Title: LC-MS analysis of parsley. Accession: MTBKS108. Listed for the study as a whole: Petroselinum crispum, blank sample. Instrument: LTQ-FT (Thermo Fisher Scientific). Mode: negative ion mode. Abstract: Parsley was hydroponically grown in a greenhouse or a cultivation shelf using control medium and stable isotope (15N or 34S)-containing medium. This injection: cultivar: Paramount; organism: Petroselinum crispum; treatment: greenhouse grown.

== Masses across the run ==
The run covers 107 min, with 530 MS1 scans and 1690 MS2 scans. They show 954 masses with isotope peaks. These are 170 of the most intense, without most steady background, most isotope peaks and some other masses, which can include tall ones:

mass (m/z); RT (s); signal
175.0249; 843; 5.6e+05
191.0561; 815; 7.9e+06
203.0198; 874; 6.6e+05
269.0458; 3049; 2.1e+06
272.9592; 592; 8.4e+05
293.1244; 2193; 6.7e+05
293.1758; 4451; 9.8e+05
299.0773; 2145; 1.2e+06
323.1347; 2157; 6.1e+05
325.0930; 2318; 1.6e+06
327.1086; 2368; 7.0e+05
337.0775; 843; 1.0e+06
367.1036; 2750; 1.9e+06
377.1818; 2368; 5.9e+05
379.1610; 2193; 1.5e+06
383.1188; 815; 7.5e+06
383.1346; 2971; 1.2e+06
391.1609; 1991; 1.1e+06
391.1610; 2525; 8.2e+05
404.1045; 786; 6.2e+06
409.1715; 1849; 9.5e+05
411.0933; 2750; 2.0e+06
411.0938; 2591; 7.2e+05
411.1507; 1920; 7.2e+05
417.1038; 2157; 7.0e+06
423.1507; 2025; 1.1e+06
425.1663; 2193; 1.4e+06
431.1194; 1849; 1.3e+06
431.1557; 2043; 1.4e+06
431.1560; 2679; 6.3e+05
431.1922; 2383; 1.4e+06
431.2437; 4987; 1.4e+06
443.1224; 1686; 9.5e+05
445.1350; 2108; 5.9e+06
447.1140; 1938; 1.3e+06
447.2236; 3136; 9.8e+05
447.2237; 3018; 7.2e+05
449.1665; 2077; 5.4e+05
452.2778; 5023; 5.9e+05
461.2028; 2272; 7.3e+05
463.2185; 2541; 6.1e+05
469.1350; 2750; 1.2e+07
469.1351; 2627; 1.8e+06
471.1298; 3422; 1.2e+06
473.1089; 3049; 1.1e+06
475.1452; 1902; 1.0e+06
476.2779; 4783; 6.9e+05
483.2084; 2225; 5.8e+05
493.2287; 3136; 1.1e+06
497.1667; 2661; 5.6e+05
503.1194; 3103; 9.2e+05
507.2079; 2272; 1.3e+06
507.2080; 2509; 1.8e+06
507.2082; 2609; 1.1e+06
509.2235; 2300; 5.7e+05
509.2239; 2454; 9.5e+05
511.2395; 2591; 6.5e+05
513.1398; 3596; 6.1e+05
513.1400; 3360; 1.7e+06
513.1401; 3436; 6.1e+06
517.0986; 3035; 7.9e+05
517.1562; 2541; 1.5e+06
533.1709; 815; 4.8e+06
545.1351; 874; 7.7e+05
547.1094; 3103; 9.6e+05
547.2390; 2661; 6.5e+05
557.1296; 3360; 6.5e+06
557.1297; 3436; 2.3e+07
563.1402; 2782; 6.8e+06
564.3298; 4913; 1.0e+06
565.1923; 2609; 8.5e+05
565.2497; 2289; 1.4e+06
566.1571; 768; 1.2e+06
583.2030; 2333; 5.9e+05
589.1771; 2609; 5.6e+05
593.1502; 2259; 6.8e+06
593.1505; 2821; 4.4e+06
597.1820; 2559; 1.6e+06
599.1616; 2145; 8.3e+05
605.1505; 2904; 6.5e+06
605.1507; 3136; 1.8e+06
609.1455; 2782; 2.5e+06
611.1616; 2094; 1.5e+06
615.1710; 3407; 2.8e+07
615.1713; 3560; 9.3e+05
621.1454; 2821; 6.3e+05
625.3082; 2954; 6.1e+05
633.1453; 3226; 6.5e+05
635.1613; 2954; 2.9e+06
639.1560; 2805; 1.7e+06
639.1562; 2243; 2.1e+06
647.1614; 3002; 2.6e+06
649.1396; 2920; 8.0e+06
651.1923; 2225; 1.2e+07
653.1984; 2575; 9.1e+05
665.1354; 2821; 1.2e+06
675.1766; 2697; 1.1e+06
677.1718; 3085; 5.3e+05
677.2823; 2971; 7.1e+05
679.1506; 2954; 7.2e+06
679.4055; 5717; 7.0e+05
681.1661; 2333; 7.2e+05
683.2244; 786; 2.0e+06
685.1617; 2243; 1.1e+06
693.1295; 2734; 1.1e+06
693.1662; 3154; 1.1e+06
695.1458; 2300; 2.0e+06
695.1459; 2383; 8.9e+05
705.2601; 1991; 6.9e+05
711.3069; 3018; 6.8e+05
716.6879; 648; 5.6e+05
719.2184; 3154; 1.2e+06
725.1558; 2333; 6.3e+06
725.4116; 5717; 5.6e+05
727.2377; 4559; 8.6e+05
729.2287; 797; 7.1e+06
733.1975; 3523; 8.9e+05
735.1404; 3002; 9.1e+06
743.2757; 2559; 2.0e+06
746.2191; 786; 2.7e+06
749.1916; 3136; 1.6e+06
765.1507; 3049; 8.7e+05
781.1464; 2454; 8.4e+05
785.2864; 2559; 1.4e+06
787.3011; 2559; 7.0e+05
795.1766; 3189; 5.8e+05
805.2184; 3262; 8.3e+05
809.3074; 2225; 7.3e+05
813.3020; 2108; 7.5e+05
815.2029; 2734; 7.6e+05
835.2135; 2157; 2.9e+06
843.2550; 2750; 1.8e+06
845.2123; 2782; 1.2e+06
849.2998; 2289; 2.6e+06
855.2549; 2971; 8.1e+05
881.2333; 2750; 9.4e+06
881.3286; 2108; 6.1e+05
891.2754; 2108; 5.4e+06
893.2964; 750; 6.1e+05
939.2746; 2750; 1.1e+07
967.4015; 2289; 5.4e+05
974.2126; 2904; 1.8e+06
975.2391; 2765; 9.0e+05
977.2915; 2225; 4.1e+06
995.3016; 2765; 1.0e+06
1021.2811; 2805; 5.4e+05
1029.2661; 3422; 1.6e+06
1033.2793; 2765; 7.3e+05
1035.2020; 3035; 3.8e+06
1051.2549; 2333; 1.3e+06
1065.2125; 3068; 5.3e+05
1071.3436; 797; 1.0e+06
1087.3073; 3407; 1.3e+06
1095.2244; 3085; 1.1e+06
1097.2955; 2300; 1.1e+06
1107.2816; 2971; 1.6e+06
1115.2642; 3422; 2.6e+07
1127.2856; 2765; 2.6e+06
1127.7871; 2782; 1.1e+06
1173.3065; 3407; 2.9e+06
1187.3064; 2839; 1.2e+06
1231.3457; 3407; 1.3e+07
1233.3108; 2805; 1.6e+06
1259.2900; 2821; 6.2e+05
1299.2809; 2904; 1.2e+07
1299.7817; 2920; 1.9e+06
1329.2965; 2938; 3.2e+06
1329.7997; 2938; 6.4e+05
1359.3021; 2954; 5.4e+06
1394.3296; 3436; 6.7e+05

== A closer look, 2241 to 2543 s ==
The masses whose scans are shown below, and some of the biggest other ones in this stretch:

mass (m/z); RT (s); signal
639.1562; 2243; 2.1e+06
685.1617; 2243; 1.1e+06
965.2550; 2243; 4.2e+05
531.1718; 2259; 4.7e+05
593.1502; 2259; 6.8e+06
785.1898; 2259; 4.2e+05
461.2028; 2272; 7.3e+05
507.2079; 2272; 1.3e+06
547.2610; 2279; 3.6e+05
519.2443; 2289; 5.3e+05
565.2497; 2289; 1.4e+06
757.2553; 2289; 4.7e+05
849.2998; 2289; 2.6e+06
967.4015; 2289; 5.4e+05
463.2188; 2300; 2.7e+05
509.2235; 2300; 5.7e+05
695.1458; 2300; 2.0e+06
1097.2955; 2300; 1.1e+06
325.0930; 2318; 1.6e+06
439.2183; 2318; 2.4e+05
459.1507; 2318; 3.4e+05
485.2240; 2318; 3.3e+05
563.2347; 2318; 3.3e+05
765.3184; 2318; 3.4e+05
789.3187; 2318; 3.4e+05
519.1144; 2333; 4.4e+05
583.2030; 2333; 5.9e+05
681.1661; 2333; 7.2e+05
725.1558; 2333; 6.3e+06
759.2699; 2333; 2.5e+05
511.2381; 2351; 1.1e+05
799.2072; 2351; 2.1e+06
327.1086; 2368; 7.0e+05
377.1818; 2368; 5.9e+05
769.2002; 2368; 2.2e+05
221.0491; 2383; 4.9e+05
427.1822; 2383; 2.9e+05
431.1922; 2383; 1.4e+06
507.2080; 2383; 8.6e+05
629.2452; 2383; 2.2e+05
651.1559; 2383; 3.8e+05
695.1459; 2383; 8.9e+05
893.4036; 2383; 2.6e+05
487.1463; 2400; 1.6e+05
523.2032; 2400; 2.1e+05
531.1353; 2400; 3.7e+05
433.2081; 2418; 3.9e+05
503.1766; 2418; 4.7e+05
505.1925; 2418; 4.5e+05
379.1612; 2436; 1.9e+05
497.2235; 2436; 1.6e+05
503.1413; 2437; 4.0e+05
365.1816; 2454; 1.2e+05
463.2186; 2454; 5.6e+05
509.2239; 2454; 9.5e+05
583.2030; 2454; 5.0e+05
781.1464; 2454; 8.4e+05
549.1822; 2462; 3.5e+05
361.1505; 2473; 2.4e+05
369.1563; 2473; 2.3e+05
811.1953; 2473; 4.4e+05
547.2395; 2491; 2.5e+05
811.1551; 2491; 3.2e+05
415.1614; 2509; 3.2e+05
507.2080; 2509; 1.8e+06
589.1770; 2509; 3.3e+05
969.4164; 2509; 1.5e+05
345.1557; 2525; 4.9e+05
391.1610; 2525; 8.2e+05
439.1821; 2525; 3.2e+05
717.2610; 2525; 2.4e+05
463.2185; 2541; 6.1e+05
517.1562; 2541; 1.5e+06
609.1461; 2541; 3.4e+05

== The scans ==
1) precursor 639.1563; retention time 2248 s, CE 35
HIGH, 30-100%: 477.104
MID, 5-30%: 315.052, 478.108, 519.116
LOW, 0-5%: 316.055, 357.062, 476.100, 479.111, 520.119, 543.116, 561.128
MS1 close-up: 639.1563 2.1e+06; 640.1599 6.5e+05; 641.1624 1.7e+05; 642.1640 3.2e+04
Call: Likely Isorhamnetin-3,7-di-O-glucoside, COc1cc(-c2oc3cc(OC4OC(CO)C(O)C(O)C4O)cc(O)c3c(=O)c2OC2OC(CO)C(O)C(O)C2O)ccc1O or a close isomer (C28H32O17, [M-H]-).
Peaks:
- m/z 315.052 C16H11O7-
- m/z 477.104 C22H21O12-
- m/z 519.116 C24H23O13-

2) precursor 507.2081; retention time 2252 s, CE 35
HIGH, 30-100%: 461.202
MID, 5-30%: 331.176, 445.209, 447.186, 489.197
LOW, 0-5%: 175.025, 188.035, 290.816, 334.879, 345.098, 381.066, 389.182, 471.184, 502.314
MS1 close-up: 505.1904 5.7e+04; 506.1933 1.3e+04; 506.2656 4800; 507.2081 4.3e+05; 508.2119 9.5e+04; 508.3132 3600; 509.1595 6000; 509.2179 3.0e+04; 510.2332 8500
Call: Ion formula C22H35O13-; adduct and structure open.
Peaks:
- m/z 331.176 C16H27O7-
- m/z 445.209 C21H33O10- (loss of CH2O3)
- m/z 447.186 C20H31O11- (loss of C2H4O2)
- m/z 461.202 C21H33O11- (loss of CH2O2)
- m/z 489.197 C22H33O12- (loss of H2O)

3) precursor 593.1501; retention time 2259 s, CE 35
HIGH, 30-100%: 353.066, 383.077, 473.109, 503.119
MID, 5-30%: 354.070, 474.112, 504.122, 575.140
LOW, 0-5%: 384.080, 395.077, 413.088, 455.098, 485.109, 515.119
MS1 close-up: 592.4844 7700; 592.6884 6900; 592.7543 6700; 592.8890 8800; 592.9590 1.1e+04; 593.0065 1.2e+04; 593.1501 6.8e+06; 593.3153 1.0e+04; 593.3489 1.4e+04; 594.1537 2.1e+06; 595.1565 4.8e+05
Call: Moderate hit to Vicenin 2, O=c1cc(-c2ccc(O)cc2)oc2c(C3OC(CO)C(O)C(O)C3O)c(O)c(C3OC(CO)C(O)C(O)C3O)c(O)c12; C27H30O15 as [M-H]-. The formula is firmer than the structure. Belongs to Flavonoids.
Peaks:
- m/z 353.066 C19H13O7-
- m/z 383.077 C20H15O8-
- m/z 395.077 C21H15O8-
- m/z 413.088 C21H17O9-
- m/z 455.098 C23H19O10-
- m/z 473.109 C23H21O11-
- m/z 485.109 C24H21O11-
- m/z 503.119 C24H23O12- (loss of C3H6O3)
- m/z 515.119 C25H23O12- (loss of C2H6O3)
- m/z 575.140 C27H27O14- (loss of H2O)

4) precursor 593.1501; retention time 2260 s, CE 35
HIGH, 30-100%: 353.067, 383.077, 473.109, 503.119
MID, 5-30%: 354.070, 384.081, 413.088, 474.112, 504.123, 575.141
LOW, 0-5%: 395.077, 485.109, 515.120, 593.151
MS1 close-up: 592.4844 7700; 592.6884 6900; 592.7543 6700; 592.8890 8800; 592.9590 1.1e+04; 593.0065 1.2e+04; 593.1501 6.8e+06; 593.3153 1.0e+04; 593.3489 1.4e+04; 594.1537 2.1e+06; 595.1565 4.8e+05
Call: [M-H]- of C27H30O15. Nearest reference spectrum Vicenin 2, O=c1cc(-c2ccc(O)cc2)oc2c(C3OC(CO)C(O)C(O)C3O)c(O)c(C3OC(CO)C(O)C(O)C3O)c(O)c12; the fit is partial, so an isomer is as likely.
Peaks:
- m/z 353.067 C19H13O7-
- m/z 383.077 C20H15O8-
- m/z 395.077 C21H15O8-
- m/z 413.088 C21H17O9-
- m/z 473.109 C23H21O11-
- m/z 485.109 C24H21O11-
- m/z 503.119 C24H23O12- (loss of C3H6O3)
- m/z 515.120 C25H23O12- (loss of C2H6O3)
- m/z 575.141 C27H27O14- (loss of H2O)
- m/z 593.151 precursor

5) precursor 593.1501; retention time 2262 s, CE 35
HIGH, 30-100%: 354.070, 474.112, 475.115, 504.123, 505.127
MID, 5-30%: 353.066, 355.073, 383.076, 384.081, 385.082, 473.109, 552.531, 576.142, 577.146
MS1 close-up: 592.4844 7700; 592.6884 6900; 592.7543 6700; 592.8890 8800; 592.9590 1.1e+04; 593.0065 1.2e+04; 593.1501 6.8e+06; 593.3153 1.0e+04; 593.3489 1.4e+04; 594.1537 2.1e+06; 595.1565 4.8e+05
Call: Likely formula C27H30O15 ([M-H]-, ion C27H29O15-). Some main peaks are unassigned, so the spectrum may be mixed.

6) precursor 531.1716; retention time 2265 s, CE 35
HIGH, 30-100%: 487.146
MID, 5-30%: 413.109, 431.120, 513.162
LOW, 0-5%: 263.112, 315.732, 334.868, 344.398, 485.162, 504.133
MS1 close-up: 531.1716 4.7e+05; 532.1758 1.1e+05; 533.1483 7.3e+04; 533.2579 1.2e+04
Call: Level 4: C23H32O14 | [M-H]-.
Peaks:
- m/z 413.109 C18H21O11-
- m/z 431.120 C18H23O12-
- m/z 487.146 C21H27O13- (loss of C2H4O)
- m/z 513.162 C23H29O13- (loss of H2O)

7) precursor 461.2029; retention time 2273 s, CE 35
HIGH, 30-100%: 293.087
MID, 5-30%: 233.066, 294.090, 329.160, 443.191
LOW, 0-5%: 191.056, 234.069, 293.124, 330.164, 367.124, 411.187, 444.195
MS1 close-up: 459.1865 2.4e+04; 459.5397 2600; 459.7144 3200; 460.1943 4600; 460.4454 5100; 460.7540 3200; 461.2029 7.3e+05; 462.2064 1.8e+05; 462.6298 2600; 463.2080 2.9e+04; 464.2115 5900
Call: This mass peaks at the same time as that of scan 2, which has this ion among its fragments, so it may be a piece broken off in the ion source. Without that clue: Ion formula C21H33O11-; adduct and structure open.
Peaks:
- m/z 233.066 C9H13O7-
- m/z 293.087 C11H17O9-
- m/z 329.160 C16H25O7-
- m/z 367.124 C14H23O11- (loss of C7H10)
- m/z 443.191 C21H31O10- (loss of H2O)

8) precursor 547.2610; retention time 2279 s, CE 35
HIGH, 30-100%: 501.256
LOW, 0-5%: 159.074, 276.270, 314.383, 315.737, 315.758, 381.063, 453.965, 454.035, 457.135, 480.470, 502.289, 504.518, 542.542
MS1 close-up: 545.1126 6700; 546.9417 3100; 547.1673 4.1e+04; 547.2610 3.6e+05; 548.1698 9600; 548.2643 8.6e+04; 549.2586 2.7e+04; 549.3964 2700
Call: Neutral losses: CH2O2 to 501.256. Tentative formulas, best first: C35H35N2O4-, score 0.31. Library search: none.

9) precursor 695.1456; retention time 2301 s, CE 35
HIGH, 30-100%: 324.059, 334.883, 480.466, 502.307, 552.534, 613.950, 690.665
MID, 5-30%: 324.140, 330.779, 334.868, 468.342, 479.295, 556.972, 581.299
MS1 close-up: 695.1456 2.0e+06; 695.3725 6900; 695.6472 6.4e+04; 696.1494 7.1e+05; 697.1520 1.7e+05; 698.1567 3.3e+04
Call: Ion formula C30H31O19-; adduct and structure open. A better scan would help confirm this. Some main peaks are unassigned, so the spectrum may be mixed.

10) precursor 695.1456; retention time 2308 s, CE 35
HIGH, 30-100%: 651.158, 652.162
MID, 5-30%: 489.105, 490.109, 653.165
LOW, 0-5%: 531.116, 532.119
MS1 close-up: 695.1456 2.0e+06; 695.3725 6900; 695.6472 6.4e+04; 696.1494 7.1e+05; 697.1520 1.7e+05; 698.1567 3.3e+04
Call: Likely formula C30H32O19 ([M-H]-, ion C30H31O19-).
Peaks:
- m/z 489.105 C23H21O12-
- m/z 531.116 C25H23O13-
- m/z 651.158 C29H31O17- (loss of CO2)

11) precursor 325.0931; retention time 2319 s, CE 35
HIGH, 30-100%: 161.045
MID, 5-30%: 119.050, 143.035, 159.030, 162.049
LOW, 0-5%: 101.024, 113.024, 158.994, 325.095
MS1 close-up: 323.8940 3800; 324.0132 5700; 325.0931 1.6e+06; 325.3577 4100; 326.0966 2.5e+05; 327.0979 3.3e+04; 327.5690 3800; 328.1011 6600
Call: Level 4: C15H18O8 | [M-H]-.
Peaks:
- m/z 119.050 C8H7O-
- m/z 143.035 C6H7O4-
- m/z 159.030 C6H7O5-
- m/z 161.045 C6H9O5-
- m/z 325.095 precursor

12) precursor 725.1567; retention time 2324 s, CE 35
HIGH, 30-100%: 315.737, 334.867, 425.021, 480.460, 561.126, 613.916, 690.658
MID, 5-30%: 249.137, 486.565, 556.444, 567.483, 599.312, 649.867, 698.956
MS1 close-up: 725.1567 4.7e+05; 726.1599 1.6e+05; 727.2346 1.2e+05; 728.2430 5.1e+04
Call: Tentative composition C31H33O20-. Some main peaks are unassigned, so the spectrum may be mixed.

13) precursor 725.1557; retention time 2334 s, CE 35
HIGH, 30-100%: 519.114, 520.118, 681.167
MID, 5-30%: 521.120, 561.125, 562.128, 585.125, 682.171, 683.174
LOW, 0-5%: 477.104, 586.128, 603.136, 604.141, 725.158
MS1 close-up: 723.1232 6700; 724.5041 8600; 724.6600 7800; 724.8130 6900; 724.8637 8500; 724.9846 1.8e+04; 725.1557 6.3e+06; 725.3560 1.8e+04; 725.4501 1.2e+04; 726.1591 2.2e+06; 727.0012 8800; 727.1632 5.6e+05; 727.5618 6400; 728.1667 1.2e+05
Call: Likely formula C31H34O20 ([M-H]-, ion C31H33O20-).
Peaks:
- m/z 519.114 C24H23O13-
- m/z 561.125 C26H25O14-
- m/z 585.125 C28H25O14-
- m/z 681.167 C30H33O18- (loss of CO2)
- m/z 725.158 precursor

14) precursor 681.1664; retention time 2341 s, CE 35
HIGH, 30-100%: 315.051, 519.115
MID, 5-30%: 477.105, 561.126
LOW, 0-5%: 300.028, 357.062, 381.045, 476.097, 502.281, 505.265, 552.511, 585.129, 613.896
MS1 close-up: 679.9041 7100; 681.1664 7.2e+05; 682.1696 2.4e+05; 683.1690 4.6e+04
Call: Elutes with scan 13, which has this ion among its fragments, so it may be a piece broken off in the ion source. Going by this scan only: Likely formula C30H34O18 ([M-H]-, ion C30H33O18-). Class: Flavonoids.
Peaks:
- m/z 315.051 C16H11O7-
- m/z 357.062 C18H13O8-
- m/z 477.105 C22H21O12-
- m/z 519.115 C24H23O13-
- m/z 561.126 C26H25O14-
Chance of each structure for C30H34O18 [M-H]-:
- COc1cc(-c2oc3cc(OC4OC(CO)C(O)C(O)C4O)cc(O)c3c(=O)c2OC2OC(COC(C)=O)C(O)C(O)C2O)ccc1O (in silico) 10%
- something else 90%

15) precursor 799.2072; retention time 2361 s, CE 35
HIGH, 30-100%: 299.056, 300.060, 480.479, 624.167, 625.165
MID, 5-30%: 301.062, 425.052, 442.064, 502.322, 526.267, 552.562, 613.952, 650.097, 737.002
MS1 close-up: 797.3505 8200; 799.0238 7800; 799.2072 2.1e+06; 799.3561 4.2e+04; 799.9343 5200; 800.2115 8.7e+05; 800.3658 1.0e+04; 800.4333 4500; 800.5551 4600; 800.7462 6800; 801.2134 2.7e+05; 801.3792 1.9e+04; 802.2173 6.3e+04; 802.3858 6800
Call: Tentative composition C38H39O19-.

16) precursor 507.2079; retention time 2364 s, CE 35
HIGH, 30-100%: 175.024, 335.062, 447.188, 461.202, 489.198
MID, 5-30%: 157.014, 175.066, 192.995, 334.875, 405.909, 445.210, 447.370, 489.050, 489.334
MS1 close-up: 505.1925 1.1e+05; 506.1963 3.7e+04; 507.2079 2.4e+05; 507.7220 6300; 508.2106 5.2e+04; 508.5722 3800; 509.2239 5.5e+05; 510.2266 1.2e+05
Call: Ion formula C22H35O13-; adduct and structure open.
Peaks:
- m/z 157.014 C6H5O5-
- m/z 175.024 C6H7O6-
- m/z 335.062 C12H15O11-
- m/z 445.210 C21H33O10- (loss of CH2O3)
- m/z 447.188 C20H31O11- (loss of C2H4O2)
- m/z 461.202 C21H33O11- (loss of CH2O2)
- m/z 489.198 C22H33O12- (loss of H2O)

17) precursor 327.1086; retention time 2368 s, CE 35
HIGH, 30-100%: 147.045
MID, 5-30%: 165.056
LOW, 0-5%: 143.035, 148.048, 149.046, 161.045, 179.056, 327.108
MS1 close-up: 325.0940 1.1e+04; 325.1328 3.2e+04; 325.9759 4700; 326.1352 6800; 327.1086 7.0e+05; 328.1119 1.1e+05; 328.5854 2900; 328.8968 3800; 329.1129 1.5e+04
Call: Likely formula C15H20O8 ([M-H]-, ion C15H19O8-).
Peaks:
- m/z 147.045 C9H7O2-
- m/z 165.056 C9H9O3-
- m/z 327.108 precursor

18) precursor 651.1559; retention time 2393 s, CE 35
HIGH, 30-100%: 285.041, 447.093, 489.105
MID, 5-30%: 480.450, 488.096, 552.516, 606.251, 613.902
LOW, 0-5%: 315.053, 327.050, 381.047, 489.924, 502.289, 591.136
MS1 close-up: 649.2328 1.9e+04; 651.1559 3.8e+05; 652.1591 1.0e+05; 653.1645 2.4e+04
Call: Likely formula C29H32O17 ([M-H]-, ion C29H31O17-). Class: Flavonoids.
Peaks:
- m/z 285.041 C15H9O6-
- m/z 327.050 C17H11O7-
- m/z 447.093 C21H19O11-
- m/z 489.105 C23H21O12-

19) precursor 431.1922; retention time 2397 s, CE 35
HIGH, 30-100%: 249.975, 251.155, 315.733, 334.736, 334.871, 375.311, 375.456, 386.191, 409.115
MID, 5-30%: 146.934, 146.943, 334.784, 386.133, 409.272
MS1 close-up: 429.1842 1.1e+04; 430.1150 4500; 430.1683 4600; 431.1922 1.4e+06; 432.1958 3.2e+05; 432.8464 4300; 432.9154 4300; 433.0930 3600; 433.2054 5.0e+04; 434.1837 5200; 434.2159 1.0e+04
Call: Tentative composition C20H31O10-. A better scan would help confirm this. Some main peaks are unassigned, so the spectrum may be mixed.

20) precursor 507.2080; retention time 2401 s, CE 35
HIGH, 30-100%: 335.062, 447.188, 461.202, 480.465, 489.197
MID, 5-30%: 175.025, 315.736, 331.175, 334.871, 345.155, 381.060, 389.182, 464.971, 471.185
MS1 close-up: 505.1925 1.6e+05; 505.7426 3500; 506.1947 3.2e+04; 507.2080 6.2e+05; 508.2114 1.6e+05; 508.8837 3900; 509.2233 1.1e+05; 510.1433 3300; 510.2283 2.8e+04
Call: Tentative composition C22H35O13-.
Peaks:
- m/z 175.025 C6H7O6-
- m/z 331.175 C16H27O7-
- m/z 335.062 C12H15O11-
- m/z 345.155 C16H25O8-
- m/z 389.182 C18H29O9-
- m/z 447.188 C20H31O11- (loss of C2H4O2)
- m/z 461.202 C21H33O11- (loss of CH2O2)
- m/z 471.185 C22H31O11- (loss of 2 H2O)
- m/z 489.197 C22H33O12- (loss of H2O)

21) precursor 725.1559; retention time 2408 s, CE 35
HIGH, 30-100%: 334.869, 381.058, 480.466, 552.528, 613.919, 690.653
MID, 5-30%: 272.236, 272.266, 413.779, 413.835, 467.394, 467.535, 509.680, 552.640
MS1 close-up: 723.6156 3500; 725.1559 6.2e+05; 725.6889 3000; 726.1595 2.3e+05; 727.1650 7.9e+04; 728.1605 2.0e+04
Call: Tentative composition C31H33O20-. A better scan would help confirm this. Some main peaks are unassigned, so the spectrum may be mixed.

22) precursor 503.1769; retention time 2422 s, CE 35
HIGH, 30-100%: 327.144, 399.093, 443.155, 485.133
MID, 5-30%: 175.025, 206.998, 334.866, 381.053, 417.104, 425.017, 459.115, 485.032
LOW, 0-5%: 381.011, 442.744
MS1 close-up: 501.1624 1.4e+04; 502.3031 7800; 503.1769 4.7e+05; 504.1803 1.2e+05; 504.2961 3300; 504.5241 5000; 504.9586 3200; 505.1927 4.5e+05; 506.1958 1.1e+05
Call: Neutral losses: C2H4O2 to 443.155, C6H8O6 to 327.144. Formula: undetermined. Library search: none.

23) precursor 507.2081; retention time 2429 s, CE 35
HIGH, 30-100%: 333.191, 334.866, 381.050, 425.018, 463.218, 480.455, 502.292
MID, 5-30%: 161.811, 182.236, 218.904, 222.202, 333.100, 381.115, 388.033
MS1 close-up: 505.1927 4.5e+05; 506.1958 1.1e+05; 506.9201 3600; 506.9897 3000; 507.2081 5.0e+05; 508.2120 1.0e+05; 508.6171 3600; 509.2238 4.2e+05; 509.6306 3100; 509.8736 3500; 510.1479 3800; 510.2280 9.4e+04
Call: Tentative composition C22H35O13-. Some main peaks are unassigned, so the spectrum may be mixed.

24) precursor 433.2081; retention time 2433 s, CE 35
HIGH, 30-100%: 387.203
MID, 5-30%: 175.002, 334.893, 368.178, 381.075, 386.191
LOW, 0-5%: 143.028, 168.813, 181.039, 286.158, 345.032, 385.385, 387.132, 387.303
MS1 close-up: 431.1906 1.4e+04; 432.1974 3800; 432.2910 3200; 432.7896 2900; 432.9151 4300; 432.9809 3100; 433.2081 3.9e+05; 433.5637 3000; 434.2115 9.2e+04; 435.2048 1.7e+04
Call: Tentative composition C20H33O10-. A better scan would help confirm this.
Peaks:
- m/z 387.203 C19H31O8- (loss of CH2O2)

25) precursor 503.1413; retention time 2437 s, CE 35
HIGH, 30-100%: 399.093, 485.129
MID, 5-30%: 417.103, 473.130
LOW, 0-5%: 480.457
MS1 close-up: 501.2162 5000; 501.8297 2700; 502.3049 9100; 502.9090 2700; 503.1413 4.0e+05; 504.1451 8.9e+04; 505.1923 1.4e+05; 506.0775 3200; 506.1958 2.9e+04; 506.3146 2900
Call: Neutral losses: CH2O to 473.130. Tentative formulas, best first: C21H27O14-, score 0.89. The first would be C21H28O14 as [M-H]-. Assuming C21H27O14-: assigned product ions: 485.129 C21H25O13-, 473.130 C20H25O13-, 417.103 C17H21O12-, 399.093 C17H19O11-. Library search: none.

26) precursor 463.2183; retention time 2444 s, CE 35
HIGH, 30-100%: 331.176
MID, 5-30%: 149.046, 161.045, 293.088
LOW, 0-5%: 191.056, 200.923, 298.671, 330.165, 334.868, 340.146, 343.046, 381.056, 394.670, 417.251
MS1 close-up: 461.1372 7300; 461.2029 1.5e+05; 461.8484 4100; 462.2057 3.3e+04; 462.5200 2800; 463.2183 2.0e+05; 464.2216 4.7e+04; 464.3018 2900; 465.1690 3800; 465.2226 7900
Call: Likely formula C21H36O11 ([M-H]-, ion C21H35O11-).
Peaks:
- m/z 149.046 C5H9O5-
- m/z 161.045 C6H9O5-
- m/z 191.056 C7H11O6-
- m/z 293.088 C11H17O9-
- m/z 331.176 C16H27O7-
Chance of each structure for C21H36O11 [M-H]-:
- C=CC(C)(CCC=C(C)CO)OC1OC(COC2OCC(O)C(O)C2O)C(O)C(O)C1O 5%
- CC1(C)C2CC(OC3OC(COC4OCC(O)(CO)C4O)C(O)C(O)C3O)C1(C)CC2O 5%
- something else 90%

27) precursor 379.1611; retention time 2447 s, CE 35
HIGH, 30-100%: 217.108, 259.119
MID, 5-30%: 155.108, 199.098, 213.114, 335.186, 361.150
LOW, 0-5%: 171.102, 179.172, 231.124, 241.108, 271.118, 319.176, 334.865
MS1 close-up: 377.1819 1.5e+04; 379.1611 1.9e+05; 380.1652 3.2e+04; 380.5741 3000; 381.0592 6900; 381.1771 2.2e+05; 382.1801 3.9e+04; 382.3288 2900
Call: Likely formula C16H28O10 ([M-H]-, ion C16H27O10-).
Peaks:
- m/z 155.108 C9H15O2-
- m/z 199.098 C10H15O4-
- m/z 213.114 C11H17O4-
- m/z 217.108 C10H17O5-
- m/z 231.124 C11H19O5-
- m/z 259.119 C12H19O6-
- m/z 271.118 C13H19O6-
- m/z 361.150 C16H25O9- (loss of H2O)

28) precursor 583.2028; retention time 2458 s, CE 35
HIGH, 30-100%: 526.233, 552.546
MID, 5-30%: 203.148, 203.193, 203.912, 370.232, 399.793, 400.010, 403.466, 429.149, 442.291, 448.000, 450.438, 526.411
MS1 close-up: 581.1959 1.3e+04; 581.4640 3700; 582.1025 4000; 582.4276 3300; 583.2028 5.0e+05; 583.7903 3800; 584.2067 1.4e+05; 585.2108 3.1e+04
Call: Tentative composition C27H35O14-. Some main peaks are unassigned, so the spectrum may be mixed.

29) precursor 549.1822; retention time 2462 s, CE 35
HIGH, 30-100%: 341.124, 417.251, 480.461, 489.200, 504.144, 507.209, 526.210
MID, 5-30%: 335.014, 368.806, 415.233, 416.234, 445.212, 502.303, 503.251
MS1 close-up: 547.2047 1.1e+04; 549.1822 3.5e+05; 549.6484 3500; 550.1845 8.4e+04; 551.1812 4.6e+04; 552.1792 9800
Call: Tentative composition C23H33O15-. Some main peaks are unassigned, so the spectrum may be mixed.

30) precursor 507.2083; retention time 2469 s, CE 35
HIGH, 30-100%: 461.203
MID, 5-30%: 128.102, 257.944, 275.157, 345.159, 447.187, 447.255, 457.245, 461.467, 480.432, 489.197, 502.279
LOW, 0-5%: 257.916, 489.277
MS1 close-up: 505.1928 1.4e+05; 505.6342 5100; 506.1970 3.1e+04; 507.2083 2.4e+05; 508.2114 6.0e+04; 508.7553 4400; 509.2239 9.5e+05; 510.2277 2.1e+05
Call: Ion formula C22H35O13-; adduct and structure open.
Peaks:
- m/z 447.187 C20H31O11- (loss of C2H4O2)
- m/z 461.203 C21H33O11- (loss of CH2O2)
- m/z 489.197 C22H33O12- (loss of H2O)

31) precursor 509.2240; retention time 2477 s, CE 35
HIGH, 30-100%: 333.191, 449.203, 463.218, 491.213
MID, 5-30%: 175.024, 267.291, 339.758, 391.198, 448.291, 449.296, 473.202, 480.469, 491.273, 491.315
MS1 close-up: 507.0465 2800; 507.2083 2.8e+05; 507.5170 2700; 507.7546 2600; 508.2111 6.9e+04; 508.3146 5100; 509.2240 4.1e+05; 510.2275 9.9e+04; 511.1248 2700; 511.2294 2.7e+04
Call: This mass peaks at the same time as that of scan 26, and the two masses fit one molecule, C21H36O11, as [M-H]- there and [M+HCOO]- here. That would make the ion C22H37O13-.
Peaks:
- m/z 175.024 C6H7O6-
- m/z 333.191 C16H29O7-
- m/z 391.198 C18H31O9-
- m/z 449.203 C20H33O11- (loss of C2H4O2)
- m/z 463.218 C21H35O11- (loss of CH2O2)
- m/z 473.202 C22H33O11- (loss of 2 H2O)
- m/z 491.213 C22H35O12- (loss of H2O)

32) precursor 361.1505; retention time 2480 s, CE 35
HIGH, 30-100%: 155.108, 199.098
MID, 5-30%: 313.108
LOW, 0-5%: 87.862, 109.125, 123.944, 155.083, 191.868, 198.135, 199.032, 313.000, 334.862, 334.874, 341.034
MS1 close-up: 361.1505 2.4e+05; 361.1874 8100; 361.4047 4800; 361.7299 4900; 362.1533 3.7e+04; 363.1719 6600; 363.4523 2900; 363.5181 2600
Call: Tentative composition C16H25O9-. A better scan would help confirm this.
Peaks:
- m/z 155.108 C9H15O2-
- m/z 199.098 C10H15O4-

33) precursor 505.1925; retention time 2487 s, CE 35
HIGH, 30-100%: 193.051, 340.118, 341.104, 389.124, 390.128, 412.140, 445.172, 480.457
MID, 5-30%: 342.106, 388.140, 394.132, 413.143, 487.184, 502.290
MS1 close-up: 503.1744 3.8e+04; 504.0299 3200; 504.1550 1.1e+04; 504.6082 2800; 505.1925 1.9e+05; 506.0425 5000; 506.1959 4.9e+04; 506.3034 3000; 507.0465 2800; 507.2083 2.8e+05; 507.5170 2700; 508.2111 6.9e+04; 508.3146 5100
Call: Neutral losses: H2O to 487.184, C2H4O2 to 445.172. Formula: undetermined. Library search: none.

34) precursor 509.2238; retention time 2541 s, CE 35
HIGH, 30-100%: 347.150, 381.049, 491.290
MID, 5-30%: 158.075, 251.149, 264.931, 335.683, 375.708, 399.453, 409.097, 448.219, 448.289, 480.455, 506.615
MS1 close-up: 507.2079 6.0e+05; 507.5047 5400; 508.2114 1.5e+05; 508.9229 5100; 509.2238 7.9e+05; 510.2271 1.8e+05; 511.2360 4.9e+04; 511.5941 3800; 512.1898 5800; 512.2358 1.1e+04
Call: This mass peaks at the same time as that of scan 26, and together they fit one molecule, C21H36O11, as [M-H]- there and [M+HCOO]- here. That would make the ion C22H37O13-.

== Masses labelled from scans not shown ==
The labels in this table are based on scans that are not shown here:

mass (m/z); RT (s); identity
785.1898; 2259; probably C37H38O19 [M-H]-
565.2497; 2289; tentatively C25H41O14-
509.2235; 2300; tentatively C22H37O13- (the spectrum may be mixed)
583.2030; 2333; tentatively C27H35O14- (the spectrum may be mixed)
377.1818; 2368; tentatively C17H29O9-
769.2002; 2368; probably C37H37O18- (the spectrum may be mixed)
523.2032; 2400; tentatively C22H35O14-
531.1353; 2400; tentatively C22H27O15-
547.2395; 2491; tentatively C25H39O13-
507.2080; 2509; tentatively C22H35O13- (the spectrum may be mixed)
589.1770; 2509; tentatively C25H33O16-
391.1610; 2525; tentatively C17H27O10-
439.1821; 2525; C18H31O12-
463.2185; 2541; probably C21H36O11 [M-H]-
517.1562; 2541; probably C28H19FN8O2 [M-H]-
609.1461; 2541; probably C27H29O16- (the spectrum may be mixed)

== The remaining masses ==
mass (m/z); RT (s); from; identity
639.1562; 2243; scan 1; likely Isorhamnetin-3,7-di-O-glucoside or an isomer, C28H32O17 [M-H]-
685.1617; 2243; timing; probably [M+HCOO]- of the molecule that gives 639.1562 (likely Isorhamnetin-3,7-di-O-glucoside or an isomer)
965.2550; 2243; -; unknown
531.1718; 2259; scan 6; probably C23H32O14 [M-H]-
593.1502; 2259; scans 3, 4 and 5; tentatively Vicenin 2 or an isomer, C27H30O15 [M-H]-
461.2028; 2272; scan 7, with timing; C21H33O11-, probably an in-source fragment of the molecule that gives 507.2079 (C22H35O13-)
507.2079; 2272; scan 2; C22H35O13-
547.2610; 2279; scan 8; unknown
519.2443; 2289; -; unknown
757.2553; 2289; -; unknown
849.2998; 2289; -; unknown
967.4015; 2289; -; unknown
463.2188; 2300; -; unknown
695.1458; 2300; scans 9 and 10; probably C30H32O19 [M-H]-
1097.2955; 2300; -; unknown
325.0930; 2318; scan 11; probably C15H18O8 [M-H]-
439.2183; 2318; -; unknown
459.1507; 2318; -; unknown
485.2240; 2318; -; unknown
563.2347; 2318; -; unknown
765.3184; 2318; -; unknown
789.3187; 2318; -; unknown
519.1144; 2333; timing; probably an in-source fragment of the molecule that gives 681.1661 (C30H34O18)
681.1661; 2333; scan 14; probably C30H34O18 [M-H]-
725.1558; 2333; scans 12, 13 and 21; probably C31H34O20 [M-H]-
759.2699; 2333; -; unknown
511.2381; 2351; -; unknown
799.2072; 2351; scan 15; tentatively C38H39O19-
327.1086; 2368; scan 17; probably C15H20O8 [M-H]-
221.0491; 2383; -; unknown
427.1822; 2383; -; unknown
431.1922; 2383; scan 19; tentatively C20H31O10- (the spectrum may be mixed)
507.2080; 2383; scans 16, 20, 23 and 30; C22H35O13-
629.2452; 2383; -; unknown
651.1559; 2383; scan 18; probably C29H32O17 [M-H]-
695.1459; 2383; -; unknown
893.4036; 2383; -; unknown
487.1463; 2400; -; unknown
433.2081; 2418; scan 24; tentatively C20H33O10-
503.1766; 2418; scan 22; unknown
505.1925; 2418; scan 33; unknown
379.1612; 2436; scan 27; probably C16H28O10 [M-H]-
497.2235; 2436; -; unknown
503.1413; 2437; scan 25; unknown
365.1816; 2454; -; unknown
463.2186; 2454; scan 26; probably C21H36O11 [M-H]-
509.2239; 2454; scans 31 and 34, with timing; probably [M+HCOO]- of the molecule that gives 463.2186 (C21H36O11)
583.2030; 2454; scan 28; tentatively C27H35O14- (the spectrum may be mixed)
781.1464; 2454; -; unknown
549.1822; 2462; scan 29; tentatively C23H33O15- (the spectrum may be mixed)
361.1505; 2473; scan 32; tentatively C16H25O9-
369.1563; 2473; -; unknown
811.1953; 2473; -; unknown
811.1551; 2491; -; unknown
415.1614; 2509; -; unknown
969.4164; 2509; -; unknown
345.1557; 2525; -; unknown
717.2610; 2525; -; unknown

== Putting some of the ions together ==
- At 2243 s, 2 masses probably come from one molecule, likely Isorhamnetin-3,7-di-O-glucoside or an isomer (C28H32O17): 639.1562 [M-H]- and 685.1617 [M+HCOO]-.
- At 2333 s, 2 masses probably come from one molecule, C30H34O18: 681.1661 [M-H]- and 519.1144 fragment.
- At 2454 s, 2 masses probably come from one molecule, C21H36O11: 463.2186 [M-H]- and 509.2239 [M+HCOO]-.